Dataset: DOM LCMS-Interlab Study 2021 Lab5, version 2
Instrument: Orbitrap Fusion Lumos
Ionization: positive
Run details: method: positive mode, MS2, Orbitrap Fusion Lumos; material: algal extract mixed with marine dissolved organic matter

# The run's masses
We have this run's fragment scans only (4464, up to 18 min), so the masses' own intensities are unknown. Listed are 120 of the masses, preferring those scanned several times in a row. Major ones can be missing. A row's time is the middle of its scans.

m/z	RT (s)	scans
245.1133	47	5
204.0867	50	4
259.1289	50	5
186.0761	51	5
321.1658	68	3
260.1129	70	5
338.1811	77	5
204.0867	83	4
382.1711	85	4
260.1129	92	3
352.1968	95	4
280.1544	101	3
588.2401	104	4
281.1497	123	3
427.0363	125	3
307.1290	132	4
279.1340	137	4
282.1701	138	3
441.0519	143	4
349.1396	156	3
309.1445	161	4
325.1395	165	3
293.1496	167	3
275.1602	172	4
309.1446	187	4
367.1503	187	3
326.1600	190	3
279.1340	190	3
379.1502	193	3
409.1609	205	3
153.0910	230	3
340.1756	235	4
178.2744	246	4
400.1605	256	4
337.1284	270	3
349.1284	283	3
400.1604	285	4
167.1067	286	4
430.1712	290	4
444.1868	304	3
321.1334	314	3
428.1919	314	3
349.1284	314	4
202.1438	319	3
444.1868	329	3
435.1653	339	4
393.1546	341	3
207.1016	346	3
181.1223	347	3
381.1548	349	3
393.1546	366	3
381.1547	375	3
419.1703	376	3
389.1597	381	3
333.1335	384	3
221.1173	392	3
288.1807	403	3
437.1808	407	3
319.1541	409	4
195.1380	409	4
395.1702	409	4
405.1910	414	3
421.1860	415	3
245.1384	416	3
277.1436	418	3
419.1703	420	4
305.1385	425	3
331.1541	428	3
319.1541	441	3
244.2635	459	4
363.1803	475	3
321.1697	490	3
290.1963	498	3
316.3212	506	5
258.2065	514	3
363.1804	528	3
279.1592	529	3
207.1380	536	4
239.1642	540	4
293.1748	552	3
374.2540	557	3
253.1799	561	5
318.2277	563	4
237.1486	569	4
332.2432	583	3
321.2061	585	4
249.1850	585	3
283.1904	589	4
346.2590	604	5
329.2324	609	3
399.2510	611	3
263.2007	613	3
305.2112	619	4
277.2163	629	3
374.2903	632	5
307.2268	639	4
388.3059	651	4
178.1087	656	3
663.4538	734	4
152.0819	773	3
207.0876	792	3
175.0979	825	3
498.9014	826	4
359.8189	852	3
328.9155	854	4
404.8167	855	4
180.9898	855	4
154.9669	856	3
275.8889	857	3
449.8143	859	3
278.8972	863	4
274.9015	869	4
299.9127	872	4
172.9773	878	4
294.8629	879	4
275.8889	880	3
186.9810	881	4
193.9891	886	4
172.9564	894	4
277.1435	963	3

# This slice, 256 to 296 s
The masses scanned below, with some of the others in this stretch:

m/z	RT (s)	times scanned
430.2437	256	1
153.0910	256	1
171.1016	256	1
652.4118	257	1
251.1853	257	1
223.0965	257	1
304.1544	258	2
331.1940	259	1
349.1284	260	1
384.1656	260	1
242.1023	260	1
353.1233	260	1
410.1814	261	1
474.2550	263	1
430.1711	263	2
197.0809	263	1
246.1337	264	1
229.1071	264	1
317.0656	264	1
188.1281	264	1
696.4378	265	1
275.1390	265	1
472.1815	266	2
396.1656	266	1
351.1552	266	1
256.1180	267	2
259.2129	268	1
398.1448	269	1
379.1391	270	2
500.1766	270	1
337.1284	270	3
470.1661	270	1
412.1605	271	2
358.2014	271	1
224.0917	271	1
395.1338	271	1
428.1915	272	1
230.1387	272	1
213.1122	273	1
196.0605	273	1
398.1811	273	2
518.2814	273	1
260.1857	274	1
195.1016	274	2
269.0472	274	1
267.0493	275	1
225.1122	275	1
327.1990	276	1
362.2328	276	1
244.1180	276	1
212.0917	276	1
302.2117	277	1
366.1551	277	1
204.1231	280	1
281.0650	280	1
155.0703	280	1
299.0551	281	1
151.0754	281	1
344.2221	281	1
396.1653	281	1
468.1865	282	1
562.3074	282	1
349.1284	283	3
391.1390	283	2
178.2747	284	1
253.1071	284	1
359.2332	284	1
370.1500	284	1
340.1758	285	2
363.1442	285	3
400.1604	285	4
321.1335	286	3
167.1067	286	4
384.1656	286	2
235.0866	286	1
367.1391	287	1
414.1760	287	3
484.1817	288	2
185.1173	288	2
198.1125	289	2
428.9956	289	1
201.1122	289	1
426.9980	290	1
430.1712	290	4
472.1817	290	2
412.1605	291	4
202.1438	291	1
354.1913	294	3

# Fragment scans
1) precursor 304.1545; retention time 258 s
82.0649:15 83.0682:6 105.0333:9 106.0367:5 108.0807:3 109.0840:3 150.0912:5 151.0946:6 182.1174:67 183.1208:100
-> [M+H]+ of C17H21NO4; best candidate, uncertain: Cocaine, COC(=O)C1C(OC(=O)c2ccccc2)CC2CCC1N2C. Some main peaks are unassigned, so the spectrum may be mixed.

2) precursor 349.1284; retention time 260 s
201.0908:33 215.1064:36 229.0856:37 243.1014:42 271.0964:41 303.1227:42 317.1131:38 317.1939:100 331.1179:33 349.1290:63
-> Ion C18H21O7+, likely [M+H]+ of C18H20O7; structure open. Confidence 0.84.
Fragment ions: 201.0908: C13H13O2+ (loss of C5H8O5); 215.1064: C14H15O2+ (loss of C4H6O5); 229.0856: C14H13O3+ (loss of C4H8O4); 243.1014: C15H15O3+ (loss of C3H6O4); 271.0964: C16H15O4+ (loss of C2H6O3); 303.1227: C17H19O5+ (loss of CH2O2); 331.1179: C18H19O6+ (loss of H2O); 349.1290: precursor

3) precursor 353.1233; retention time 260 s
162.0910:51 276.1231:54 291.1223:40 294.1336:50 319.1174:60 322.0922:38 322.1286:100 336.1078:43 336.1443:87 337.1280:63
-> Composition C17H21O8+; not identified further. A better scan would help confirm this. Some main peaks are unassigned, so the spectrum may be mixed.

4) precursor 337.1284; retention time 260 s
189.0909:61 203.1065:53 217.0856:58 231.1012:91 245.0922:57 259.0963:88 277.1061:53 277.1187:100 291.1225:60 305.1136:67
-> Composition C17H21O7+; not identified further. Confidence 0.99.
Fragment ions: 189.0909: C12H13O2+ (loss of C5H8O5); 203.1065: C13H15O2+ (loss of C4H6O5); 217.0856: C13H13O3+ (loss of C4H8O4); 231.1012: C14H15O3+ (loss of C3H6O4); 259.0963: C15H15O4+ (loss of C2H6O3); 277.1061: C15H17O5+ (loss of C2H4O2); 291.1225: C16H19O5+ (loss of CH2O2)

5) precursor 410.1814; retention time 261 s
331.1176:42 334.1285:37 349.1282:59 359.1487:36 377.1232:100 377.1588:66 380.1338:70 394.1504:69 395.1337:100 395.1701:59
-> Reads as metal adduct ion. Confidence 0.77.

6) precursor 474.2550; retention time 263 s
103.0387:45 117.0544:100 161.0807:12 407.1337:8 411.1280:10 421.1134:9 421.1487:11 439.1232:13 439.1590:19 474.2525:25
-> [M+NH4]+ of C19H36O12; best candidate, uncertain: COC(=O)COCCOCCOCCOCCOCCOCCOCCOCC(=O)O. Confidence 0.51. Class: Carboxylic acids and derivatives.
Fragment ions: 103.0387: C4H7O3+; 117.0544: C5H9O3+; 161.0807: C7H13O4+; 474.2525: precursor
Ranked candidates for C19H36O12 [M+NH4]+: 0.51 COC(=O)COCCOCCOCCOCCOCCOCCOCCOCC(=O)O; 0.49 not listed

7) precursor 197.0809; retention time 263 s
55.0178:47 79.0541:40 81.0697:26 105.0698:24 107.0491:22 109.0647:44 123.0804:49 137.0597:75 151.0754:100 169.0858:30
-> Composition C10H13O4+; not identified further. Confidence 1.00.
Fragment ions: 55.0178: C3H3O+ (loss of C7H10O3); 79.0541: C6H7+ (loss of C4H6O4); 81.0697: C6H9+ (loss of C4H4O4); 105.0698: C8H9+ (loss of C2H4O4); 107.0491: C7H7O+ (loss of C3H6O3); 109.0647: C7H9O+ (loss of C3H4O3); 123.0804: C8H11O+ (loss of C2H2O3); 137.0597: C8H9O2+ (loss of C2H4O2); 151.0754: C9H11O2+ (loss of CH2O2); 169.0858: C9H13O3+ (loss of CO)

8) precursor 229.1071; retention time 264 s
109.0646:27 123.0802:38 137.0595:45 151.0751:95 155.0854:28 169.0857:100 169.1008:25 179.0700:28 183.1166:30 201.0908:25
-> Ion C11H17O5+, likely [M+H]+ of C11H16O5; structure open. Confidence 0.85.
Fragment ions: 109.0646: C7H9O+ (loss of C4H8O4); 123.0802: C8H11O+ (loss of C3H6O4); 137.0595: C8H9O2+ (loss of C3H8O3); 151.0751: C9H11O2+ (loss of C2H6O3); 169.0857: C9H13O3+ (loss of C2H4O2); 179.0700: C10H11O3+

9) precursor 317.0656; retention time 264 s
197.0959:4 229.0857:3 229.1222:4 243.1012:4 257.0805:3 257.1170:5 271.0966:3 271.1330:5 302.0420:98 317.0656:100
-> Composition C16H13O7+; not identified further. Confidence 0.99.
Fragment ions: 302.0420: C15H10O7+•; 317.0656: precursor

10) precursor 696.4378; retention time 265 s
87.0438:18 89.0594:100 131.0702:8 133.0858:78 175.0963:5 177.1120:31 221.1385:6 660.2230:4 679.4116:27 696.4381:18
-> [M+NH4]+ of C30H62O16, probably HO-PEG15-OH, OCCOCCOCCOCCOCCOCCOCCOCCOCCOCCOCCOCCOCCOCCOCCO. Confidence 0.87. Class: Organooxygen compounds.
Fragment ions: 87.0438: C4H7O2+; 89.0594: C4H9O2+ (*CCOCCO); 131.0702: C6H11O3+; 133.0858: C6H13O3+ (*CCOCCOCCO); 175.0963: C8H15O4+; 177.1120: C8H17O4+ (*CCOCCOCCOCCO); 221.1385: C10H21O5+ (*CCOCCOCCOCCOCCO); 679.4116: C30H63O16+ (loss of NH3); 696.4381: precursor
Ranked candidates for C30H62O16 [M+NH4]+: 0.87 HO-PEG15-OH, OCCOCCOCCOCCOCCOCCOCCOCCOCCOCCOCCOCCOCCOCCOCCO; 0.13 not listed

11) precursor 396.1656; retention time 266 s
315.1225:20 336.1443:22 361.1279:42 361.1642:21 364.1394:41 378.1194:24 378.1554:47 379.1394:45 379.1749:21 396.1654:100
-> Composition C19H26NO8+; not identified further.

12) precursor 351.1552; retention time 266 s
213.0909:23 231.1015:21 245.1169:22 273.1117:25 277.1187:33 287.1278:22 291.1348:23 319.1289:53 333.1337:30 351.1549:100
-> Tentative composition C17H23N2O6+. The call may need more than this one scan. Confidence 0.74.
Fragment ions: 213.0909: C14H13O2+ (loss of C3H10N2O4); 231.1015: C14H15O3+ (loss of C3H8N2O3); 245.1169: C15H17O3+ (loss of C2H6N2O3); 273.1117: C16H17O4+ (loss of CH6N2O2); 277.1187: C14H17N2O4+ (loss of C3H6O2); 319.1289: C16H19N2O5+ (loss of CH4O); 351.1549: precursor

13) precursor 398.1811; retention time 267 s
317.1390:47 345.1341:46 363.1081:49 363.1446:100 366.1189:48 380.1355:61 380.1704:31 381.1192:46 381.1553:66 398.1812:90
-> Composition C19H28NO8+; not identified further.

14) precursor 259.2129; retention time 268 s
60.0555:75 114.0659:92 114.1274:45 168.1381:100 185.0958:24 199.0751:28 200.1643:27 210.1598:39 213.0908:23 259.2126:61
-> Ion C12H27N4O2+, likely [M+H]+ of C12H26N4O2; structure open. Confidence 0.74.
Fragment ions: 114.0659: C4H8N3O+ (loss of C8H19NO); 114.1274: C7H16N+ (loss of C5H11N3O2); 168.1381: C10H18NO+ (loss of C2H9N3O); 200.1643: C11H22NO2+ (loss of CH5N3); 210.1598: C11H20N3O+; 259.2126: precursor

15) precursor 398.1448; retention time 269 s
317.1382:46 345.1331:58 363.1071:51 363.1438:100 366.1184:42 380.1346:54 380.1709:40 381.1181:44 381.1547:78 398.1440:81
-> Tentative composition C18H24NO9+.

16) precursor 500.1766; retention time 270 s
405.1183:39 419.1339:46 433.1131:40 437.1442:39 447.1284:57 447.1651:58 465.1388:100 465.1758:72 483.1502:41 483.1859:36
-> Composition C22H30NO12+; not identified further. Confidence 0.98.
Fragment ions: 405.1183: C20H21O9+; 419.1339: C21H23O9+; 433.1131: C21H21O10+; 437.1442: C21H25O10+ (loss of CH5NO2); 447.1284: C22H23O10+ (loss of 2 H2O + NH3); 465.1388: C22H25O11+ (loss of H2O + NH3); 483.1502: C22H27O12+ (loss of NH3)

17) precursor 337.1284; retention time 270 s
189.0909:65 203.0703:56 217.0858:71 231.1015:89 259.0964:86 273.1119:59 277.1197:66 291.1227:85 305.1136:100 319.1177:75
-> Composition C17H21O7+; not identified further. Confidence 0.99.
Fragment ions: 189.0909: C12H13O2+ (loss of C5H8O5); 203.0703: C12H11O3+ (loss of C5H10O4); 217.0858: C13H13O3+ (loss of C4H8O4); 231.1015: C14H15O3+ (loss of C3H6O4); 259.0964: C15H15O4+ (loss of C2H6O3); 273.1119: C16H17O4+ (loss of CH2O2 + H2O); 291.1227: C16H19O5+ (loss of CH2O2); 319.1177: C17H19O6+ (loss of H2O)

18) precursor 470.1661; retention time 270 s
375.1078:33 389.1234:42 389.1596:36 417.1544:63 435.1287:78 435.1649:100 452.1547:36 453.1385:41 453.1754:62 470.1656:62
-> Tentative composition C21H28NO11+.

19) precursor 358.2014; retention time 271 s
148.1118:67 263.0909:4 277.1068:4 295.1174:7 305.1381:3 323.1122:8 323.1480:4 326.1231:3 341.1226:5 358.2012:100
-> By mass alone: 148.1118 C10H14N+. Candidate ion formulas, none certain: C21H28NO4+ 0.20. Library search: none.

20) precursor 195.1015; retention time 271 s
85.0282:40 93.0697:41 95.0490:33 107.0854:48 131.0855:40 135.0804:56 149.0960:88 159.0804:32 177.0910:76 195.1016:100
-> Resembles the [M+H]+ spectrum of Dihydroactinidiolide (CC1(C)CCCC2(C)OC(=O)C=C12, m/z 181.1223); the precursor differs by +O -H2. 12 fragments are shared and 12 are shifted. That gives C11H14O3 ([M+H]+). Treat the relationship as a lead only.
Fragment ions: 93.0697: C7H9+ (loss of C4H6O3); 95.0490: C6H7O+ (loss of C5H8O2); 107.0854: C8H11+ (loss of C3H4O3); 135.0804: C9H11O+ (loss of C2H4O2); 149.0960: C10H13O+ (loss of CH2O2); 159.0804: C11H11O+ (loss of 2 H2O); 177.0910: C11H13O2+ (loss of H2O); 195.1016: precursor

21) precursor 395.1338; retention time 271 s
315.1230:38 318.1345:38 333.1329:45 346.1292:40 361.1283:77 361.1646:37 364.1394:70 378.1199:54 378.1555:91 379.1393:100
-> Composition C19H23O9+; not identified further. A better scan would help confirm this. Some main peaks are unassigned, so the spectrum may be mixed.

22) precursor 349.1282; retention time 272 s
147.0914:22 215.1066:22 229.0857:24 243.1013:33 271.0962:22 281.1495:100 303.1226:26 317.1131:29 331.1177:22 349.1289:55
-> Ion C18H21O7+, likely [M+H]+ of C18H20O7; structure open. Confidence 0.94.
Fragment ions: 215.1066: C14H15O2+ (loss of C4H6O5); 229.0857: C14H13O3+ (loss of C4H8O4); 243.1013: C15H15O3+ (loss of C3H6O4); 271.0962: C16H15O4+ (loss of C2H6O3); 303.1226: C17H19O5+ (loss of CH2O2); 331.1177: C18H19O6+ (loss of H2O); 349.1289: precursor

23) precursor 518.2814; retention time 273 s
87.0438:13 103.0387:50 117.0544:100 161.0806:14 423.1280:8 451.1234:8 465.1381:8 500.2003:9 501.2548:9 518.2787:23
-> Tentatively COC(=O)COCCOCCOCCOCCOCCOCCOCCOCCOCC(=O)O or a related isomer (C21H40O13, [M+NH4]+). Confidence 0.51. Class: Carboxylic acids and derivatives.
Fragment ions: 87.0438: C4H7O2+; 103.0387: C4H7O3+; 117.0544: C5H9O3+; 161.0806: C7H13O4+; 501.2548: C21H41O13+ (loss of NH3); 518.2787: precursor
Ranked candidates for C21H40O13 [M+NH4]+: 0.35 COC(=O)COCCOCCOCCOCCOCCOCCOCCOCCOCC(=O)O; 0.65 not listed

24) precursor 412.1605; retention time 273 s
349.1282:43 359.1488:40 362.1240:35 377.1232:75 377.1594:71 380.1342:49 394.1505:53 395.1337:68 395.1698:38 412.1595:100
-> Tentative composition C19H26NO9+. Confidence 0.76.
Fragment ions: 349.1282: C18H21O7+ (loss of CH5NO2); 362.1240: C18H20NO7+; 377.1232: C19H21O8+ (loss of H2O + NH3); 380.1342: C18H22NO8+ (loss of CH4O); 395.1337: C19H23O9+ (loss of NH3); 412.1595: precursor

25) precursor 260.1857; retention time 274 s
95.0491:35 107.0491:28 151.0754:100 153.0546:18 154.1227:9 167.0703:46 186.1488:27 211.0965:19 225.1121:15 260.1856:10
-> Tentative composition C13H26NO4+. Some main peaks are unassigned, so the spectrum may be mixed.

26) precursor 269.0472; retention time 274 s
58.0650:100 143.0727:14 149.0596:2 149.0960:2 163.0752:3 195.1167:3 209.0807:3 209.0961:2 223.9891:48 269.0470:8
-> Neutral losses: C2H7N to 223.9891. By mass alone: 58.0650 C3H8N+. Candidate ion formulas, none certain: C15H10ClN2O+ 0.24. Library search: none.

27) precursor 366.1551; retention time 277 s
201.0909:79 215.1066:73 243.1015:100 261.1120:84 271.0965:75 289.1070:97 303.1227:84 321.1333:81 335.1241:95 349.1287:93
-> Composition C18H24NO7+; not identified further. Confidence 1.00.
Fragment ions: 201.0909: C13H13O2+ (loss of C5H11NO5); 215.1066: C14H15O2+ (loss of C4H9NO5); 243.1015: C15H15O3+ (loss of C3H9NO4); 261.1120: C15H17O4+ (loss of C3H7NO3); 271.0965: C16H15O4+; 289.1070: C16H17O5+ (loss of C2H7NO2); 303.1227: C17H19O5+ (loss of CH5NO2); 321.1333: C17H21O6+ (loss of CH3NO); 349.1287: C18H21O7+ (loss of NH3)

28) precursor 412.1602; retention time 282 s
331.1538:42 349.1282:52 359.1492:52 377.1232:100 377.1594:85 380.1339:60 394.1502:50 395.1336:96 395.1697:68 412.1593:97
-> Tentative composition C19H26NO9+. Confidence 0.76.
Fragment ions: 349.1282: C18H21O7+ (loss of CH5NO2); 377.1232: C19H21O8+ (loss of H2O + NH3); 380.1339: C18H22NO8+ (loss of CH4O); 394.1502: C19H24NO8+ (loss of H2O); 395.1336: C19H23O9+ (loss of NH3); 412.1593: precursor

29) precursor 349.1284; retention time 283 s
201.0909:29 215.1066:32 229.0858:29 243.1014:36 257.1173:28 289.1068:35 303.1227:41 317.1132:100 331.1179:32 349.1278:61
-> Composition C18H21O7+; not identified further. Possibly formed in the source. Confidence 1.00.
Fragment ions: 201.0909: C13H13O2+ (loss of C5H8O5); 215.1066: C14H15O2+ (loss of C4H6O5); 229.0858: C14H13O3+ (loss of C4H8O4); 243.1014: C15H15O3+ (loss of C3H6O4); 257.1173: C16H17O3+ (loss of C2H4O4); 289.1068: C16H17O5+ (loss of C2H4O2); 303.1227: C17H19O5+ (loss of CH2O2); 331.1179: C18H19O6+ (loss of H2O); 349.1278: precursor

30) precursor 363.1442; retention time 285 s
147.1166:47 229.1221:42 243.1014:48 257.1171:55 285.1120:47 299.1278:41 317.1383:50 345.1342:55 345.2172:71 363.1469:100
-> Ion C19H23O7+, likely [M+H]+ of C19H22O7; structure open. Confidence 0.97.
Fragment ions: 147.1166: C11H15+; 229.1221: C15H17O2+ (loss of C4H6O5); 243.1014: C15H15O3+ (loss of C4H8O4); 257.1171: C16H17O3+ (loss of C3H6O4); 285.1120: C17H17O4+ (loss of C2H6O3); 299.1278: C18H19O4+ (loss of CH2O2 + H2O); 317.1383: C18H21O5+ (loss of CH2O2); 363.1469: precursor

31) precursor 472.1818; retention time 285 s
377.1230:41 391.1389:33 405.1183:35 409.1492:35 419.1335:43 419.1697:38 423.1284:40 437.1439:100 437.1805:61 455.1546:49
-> Ion C21H30NO11+, likely [M+NH4]+ of C21H26O11; structure open. Confidence 0.99.
Fragment ions: 377.1230: C19H21O8+; 391.1389: C20H23O8+; 405.1183: C20H21O9+; 409.1492: C20H25O9+ (loss of CH5NO2); 419.1335: C21H23O9+ (loss of 2 H2O + NH3); 423.1284: C20H23O10+; 437.1439: C21H25O10+ (loss of H2O + NH3); 455.1546: C21H27O11+ (loss of NH3)

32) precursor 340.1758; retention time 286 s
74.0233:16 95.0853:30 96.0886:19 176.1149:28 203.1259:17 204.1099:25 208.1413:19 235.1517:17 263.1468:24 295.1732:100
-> Composition C17H26NO6+; not identified further. A better scan would help confirm this. Some main peaks are unassigned, so the spectrum may be mixed.

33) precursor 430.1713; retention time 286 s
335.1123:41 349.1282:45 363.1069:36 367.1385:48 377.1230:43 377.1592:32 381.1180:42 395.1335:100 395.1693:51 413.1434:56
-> Ion C19H28NO10+, likely [M+NH4]+ of C19H24O10; structure open. Confidence 0.98.
Fragment ions: 335.1123: C17H19O7+; 349.1282: C18H21O7+; 363.1069: C18H19O8+; 367.1385: C18H23O8+ (loss of CH5NO2); 377.1230: C19H21O8+ (loss of 2 H2O + NH3); 381.1180: C18H21O9+; 395.1335: C19H23O9+ (loss of H2O + NH3); 413.1434: C19H25O10+ (loss of NH3)

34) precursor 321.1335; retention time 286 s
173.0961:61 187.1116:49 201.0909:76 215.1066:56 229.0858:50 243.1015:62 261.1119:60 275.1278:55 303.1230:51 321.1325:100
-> Composition C17H21O6+; not identified further. Confidence 1.00.
Fragment ions: 173.0961: C12H13O+ (loss of C5H8O5); 187.1116: C13H15O+ (loss of C4H6O5); 201.0909: C13H13O2+ (loss of C4H8O4); 215.1066: C14H15O2+ (loss of C3H6O4); 229.0858: C14H13O3+ (loss of C3H8O3); 243.1015: C15H15O3+ (loss of C2H6O3); 261.1119: C15H17O4+ (loss of C2H4O2); 275.1278: C16H19O4+ (loss of CH2O2); 303.1230: C17H19O5+ (loss of H2O); 321.1325: precursor

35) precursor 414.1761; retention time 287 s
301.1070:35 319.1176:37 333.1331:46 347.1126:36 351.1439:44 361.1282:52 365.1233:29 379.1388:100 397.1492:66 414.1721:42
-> Composition C19H28NO9+; not identified further. Confidence 0.99.
Fragment ions: 301.1070: C17H17O5+; 319.1176: C17H19O6+; 333.1331: C18H21O6+; 347.1126: C18H19O7+; 351.1439: C18H23O7+ (loss of CH5NO2); 361.1282: C19H21O7+ (loss of 2 H2O + NH3); 365.1233: C18H21O8+; 379.1388: C19H23O8+ (loss of H2O + NH3); 397.1492: C19H25O9+ (loss of NH3); 414.1721: precursor

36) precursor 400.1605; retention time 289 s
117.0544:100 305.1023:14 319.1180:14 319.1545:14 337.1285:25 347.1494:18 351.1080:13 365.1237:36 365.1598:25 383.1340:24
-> Ion C18H26NO9+, likely [M+NH4]+ of C18H22O9; structure open. Confidence 0.98.
Fragment ions: 117.0544: C5H9O3+; 305.1023: C16H17O6+; 319.1180: C17H19O6+; 337.1285: C17H21O7+ (loss of CH5NO2); 383.1340: C18H23O9+ (loss of NH3)

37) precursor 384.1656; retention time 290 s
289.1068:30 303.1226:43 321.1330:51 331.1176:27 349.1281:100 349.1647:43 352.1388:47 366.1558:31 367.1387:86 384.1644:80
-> Composition C18H26NO8+; not identified further. Confidence 1.00.
Fragment ions: 289.1068: C16H17O5+; 303.1226: C17H19O5+; 321.1330: C17H21O6+ (loss of CH5NO2); 331.1176: C18H19O6+ (loss of 2 H2O + NH3); 349.1281: C18H21O7+ (loss of H2O + NH3); 352.1388: C17H22NO7+ (loss of CH4O); 367.1387: C18H23O8+ (loss of NH3); 384.1644: precursor

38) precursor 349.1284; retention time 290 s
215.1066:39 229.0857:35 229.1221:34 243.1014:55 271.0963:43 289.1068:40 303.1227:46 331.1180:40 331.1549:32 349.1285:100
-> Composition C18H21O7+; not identified further. Possibly formed in the source. Confidence 1.00.
Fragment ions: 215.1066: C14H15O2+ (loss of C4H6O5); 229.0857: C14H13O3+ (loss of C4H8O4); 229.1221: C15H17O2+ (loss of C3H4O5); 243.1014: C15H15O3+ (loss of C3H6O4); 271.0963: C16H15O4+ (loss of C2H6O3); 289.1068: C16H17O5+ (loss of C2H4O2); 303.1227: C17H19O5+ (loss of CH2O2); 331.1180: C18H19O6+ (loss of H2O); 349.1285: precursor

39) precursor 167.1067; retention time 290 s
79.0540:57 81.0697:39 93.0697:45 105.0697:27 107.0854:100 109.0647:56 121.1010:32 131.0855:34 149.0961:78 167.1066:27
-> Composition C10H15O2+; not identified further. Possibly formed in the source. Confidence 1.00.
Fragment ions: 79.0540: C6H7+ (loss of C4H8O2); 81.0697: C6H9+ (loss of C4H6O2); 93.0697: C7H9+ (loss of C3H6O2); 105.0697: C8H9+ (loss of C2H6O2); 107.0854: C8H11+ (loss of C2H4O2); 109.0647: C7H9O+ (loss of C3H6O); 121.1010: C9H13+ (loss of CH2O2); 131.0855: C10H11+ (loss of 2 H2O); 149.0961: C10H13O+ (loss of H2O); 167.1066: precursor

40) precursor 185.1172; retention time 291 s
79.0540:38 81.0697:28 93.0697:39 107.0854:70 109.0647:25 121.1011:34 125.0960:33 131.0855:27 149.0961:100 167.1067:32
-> Composition C10H17O3+; not identified further. Confidence 0.99.
Fragment ions: 79.0540: C6H7+ (loss of C4H10O3); 81.0697: C6H9+ (loss of C4H8O3); 93.0697: C7H9+ (loss of C3H8O3); 107.0854: C8H11+ (loss of C2H6O3); 109.0647: C7H9O+ (loss of C3H8O2); 121.1011: C9H13+ (loss of CH2O2 + H2O); 125.0960: C8H13O+ (loss of C2H4O2); 131.0855: C10H11+ (loss of 3 H2O); 149.0961: C10H13O+ (loss of 2 H2O); 167.1067: C10H15O2+ (loss of H2O)

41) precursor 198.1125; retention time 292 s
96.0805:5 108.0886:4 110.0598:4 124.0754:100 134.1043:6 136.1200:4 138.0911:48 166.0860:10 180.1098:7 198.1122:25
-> Ion C10H16NO3+, likely [M+H]+ of C10H15NO3; structure open. Confidence 0.71.
Fragment ions: 96.0805: C6H10N+ (loss of C4H6O3); 110.0598: C6H8NO+ (loss of C4H8O2); 124.0754: C7H10NO+ (loss of C3H6O2); 138.0911: C8H12NO+ (loss of C2H4O2); 166.0860: C9H12NO2+ (loss of CH4O); 198.1122: precursor

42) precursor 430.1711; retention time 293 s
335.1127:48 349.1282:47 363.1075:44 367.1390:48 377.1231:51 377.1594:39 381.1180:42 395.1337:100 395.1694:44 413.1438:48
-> Ion C19H28NO10+, likely [M+NH4]+ of C19H24O10; structure open. Confidence 0.97.
Fragment ions: 335.1127: C17H19O7+; 349.1282: C18H21O7+; 363.1075: C18H19O8+; 367.1390: C18H23O8+ (loss of CH5NO2); 377.1231: C19H21O8+ (loss of 2 H2O + NH3); 381.1180: C18H21O9+; 395.1337: C19H23O9+ (loss of H2O + NH3); 413.1438: C19H25O10+ (loss of NH3)

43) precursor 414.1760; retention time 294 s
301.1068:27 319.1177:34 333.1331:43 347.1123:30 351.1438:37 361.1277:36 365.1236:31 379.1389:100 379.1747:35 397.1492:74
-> Composition C19H28NO9+; not identified further. Confidence 1.00.
Fragment ions: 301.1068: C17H17O5+; 319.1177: C17H19O6+; 333.1331: C18H21O6+; 347.1123: C18H19O7+; 351.1438: C18H23O7+ (loss of CH5NO2); 361.1277: C19H21O7+ (loss of 2 H2O + NH3); 365.1236: C18H21O8+; 379.1389: C19H23O8+ (loss of H2O + NH3); 397.1492: C19H25O9+ (loss of NH3)

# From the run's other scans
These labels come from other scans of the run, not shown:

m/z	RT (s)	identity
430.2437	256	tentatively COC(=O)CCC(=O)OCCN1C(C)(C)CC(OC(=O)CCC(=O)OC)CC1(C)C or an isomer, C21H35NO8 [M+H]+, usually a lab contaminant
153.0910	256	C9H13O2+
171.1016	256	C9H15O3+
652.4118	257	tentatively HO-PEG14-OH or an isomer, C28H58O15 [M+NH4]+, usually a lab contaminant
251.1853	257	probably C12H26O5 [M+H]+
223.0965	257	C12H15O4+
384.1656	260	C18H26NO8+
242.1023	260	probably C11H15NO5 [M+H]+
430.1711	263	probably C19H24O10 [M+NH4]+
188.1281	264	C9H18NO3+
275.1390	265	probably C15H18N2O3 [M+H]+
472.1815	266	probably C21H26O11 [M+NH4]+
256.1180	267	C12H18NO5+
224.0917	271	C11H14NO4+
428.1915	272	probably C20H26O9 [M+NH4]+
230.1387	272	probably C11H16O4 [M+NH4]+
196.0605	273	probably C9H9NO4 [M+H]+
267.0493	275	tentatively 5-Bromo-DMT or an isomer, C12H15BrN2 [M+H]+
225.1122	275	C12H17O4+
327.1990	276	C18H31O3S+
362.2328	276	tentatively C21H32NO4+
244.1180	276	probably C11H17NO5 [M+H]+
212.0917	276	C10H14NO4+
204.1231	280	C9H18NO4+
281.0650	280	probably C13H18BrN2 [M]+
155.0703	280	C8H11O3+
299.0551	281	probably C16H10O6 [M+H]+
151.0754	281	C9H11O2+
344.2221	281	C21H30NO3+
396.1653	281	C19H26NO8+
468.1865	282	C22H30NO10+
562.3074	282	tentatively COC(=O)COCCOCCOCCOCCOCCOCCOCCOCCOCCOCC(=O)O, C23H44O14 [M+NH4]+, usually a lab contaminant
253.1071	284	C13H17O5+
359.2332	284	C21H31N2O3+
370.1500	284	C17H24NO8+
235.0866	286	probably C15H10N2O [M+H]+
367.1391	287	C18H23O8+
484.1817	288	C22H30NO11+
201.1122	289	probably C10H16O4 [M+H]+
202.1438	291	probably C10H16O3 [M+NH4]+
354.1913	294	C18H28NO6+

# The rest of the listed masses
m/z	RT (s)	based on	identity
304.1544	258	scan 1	tentatively Cocaine, C17H21NO4 [M+H]+ (the spectrum may be mixed)
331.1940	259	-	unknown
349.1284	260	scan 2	probably C18H20O7 [M+H]+
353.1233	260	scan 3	probably C17H21O8+ (the spectrum may be mixed)
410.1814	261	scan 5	probably a metal adduct ion
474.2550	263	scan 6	tentatively COC(=O)COCCOCCOCCOCCOCCOCCOCCOCC(=O)O, C19H36O12 [M+NH4]+, usually a lab contaminant
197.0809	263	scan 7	C10H13O4+
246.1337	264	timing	probably [M+NH4]+ of the molecule that gives 229.1071 (C11H16O5)
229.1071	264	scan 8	probably C11H16O5 [M+H]+
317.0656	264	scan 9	C16H13O7+
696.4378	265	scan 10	likely HO-PEG15-OH, C30H62O16 [M+NH4]+, usually a lab contaminant
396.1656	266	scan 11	probably C19H26NO8+
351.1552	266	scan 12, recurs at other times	tentatively C17H23N2O6+ (perhaps background, or a peak's tail)
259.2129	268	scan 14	probably C12H26N4O2 [M+H]+
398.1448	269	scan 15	tentatively C18H24NO9+
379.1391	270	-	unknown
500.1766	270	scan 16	C22H30NO12+
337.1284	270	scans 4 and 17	C17H21O7+
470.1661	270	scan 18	tentatively C21H28NO11+
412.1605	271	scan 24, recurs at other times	tentatively C19H26NO9+ (perhaps background, or a peak's tail)
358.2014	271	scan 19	unknown
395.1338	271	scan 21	probably C19H23O9+ (the spectrum may be mixed)
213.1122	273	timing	probably [M+H]+ of the molecule that gives 230.1387 (C11H16O4)
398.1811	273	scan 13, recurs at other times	probably C19H28NO8+ (perhaps background, or a peak's tail)
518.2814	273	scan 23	tentatively COC(=O)COCCOCCOCCOCCOCCOCCOCCOCCOCC(=O)O or an isomer, C21H40O13 [M+NH4]+, usually a lab contaminant
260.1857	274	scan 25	tentatively C13H26NO4+ (the spectrum may be mixed)
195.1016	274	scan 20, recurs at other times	probably C11H14O3 [M+H]+ (perhaps background, or a peak's tail)
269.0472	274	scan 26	unknown
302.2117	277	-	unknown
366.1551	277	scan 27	C18H24NO7+
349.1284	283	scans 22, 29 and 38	probably C18H20O7 [M+H]+
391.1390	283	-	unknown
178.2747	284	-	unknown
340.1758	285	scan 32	probably C17H26NO6+ (the spectrum may be mixed)
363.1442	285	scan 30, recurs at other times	probably C19H22O7 [M+H]+ (perhaps background, or a peak's tail)
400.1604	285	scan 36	probably C18H22O9 [M+NH4]+
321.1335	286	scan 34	C17H21O6+
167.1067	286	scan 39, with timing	probably [M+H-H2O]+ of the molecule that gives 202.1438 (C10H16O3)
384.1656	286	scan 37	C18H26NO8+
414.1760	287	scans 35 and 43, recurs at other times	C19H28NO9+ (perhaps background, or a peak's tail)
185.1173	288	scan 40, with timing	probably [M+H]+ of the molecule that gives 202.1438 (C10H16O3)
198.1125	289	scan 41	probably C10H15NO3 [M+H]+
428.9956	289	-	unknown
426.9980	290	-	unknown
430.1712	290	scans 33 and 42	probably C19H24O10 [M+NH4]+
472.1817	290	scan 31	probably C21H26O11 [M+NH4]+
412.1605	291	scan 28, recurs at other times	tentatively C19H26NO9+ (perhaps background, or a peak's tail)

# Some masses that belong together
- At 264 s, 2 masses probably come from one molecule, C11H16O5: 229.1071 [M+H]+ and 246.1337 [M+NH4]+.
- At 272 s, 2 masses probably come from one molecule, C11H16O4: 230.1387 [M+NH4]+ and 213.1122 [M+H]+.
- At 291 s, 3 masses probably come from one molecule, C10H16O3: 202.1438 [M+NH4]+, 185.1173 [M+H]+ and 167.1067 [M+H-H2O]+.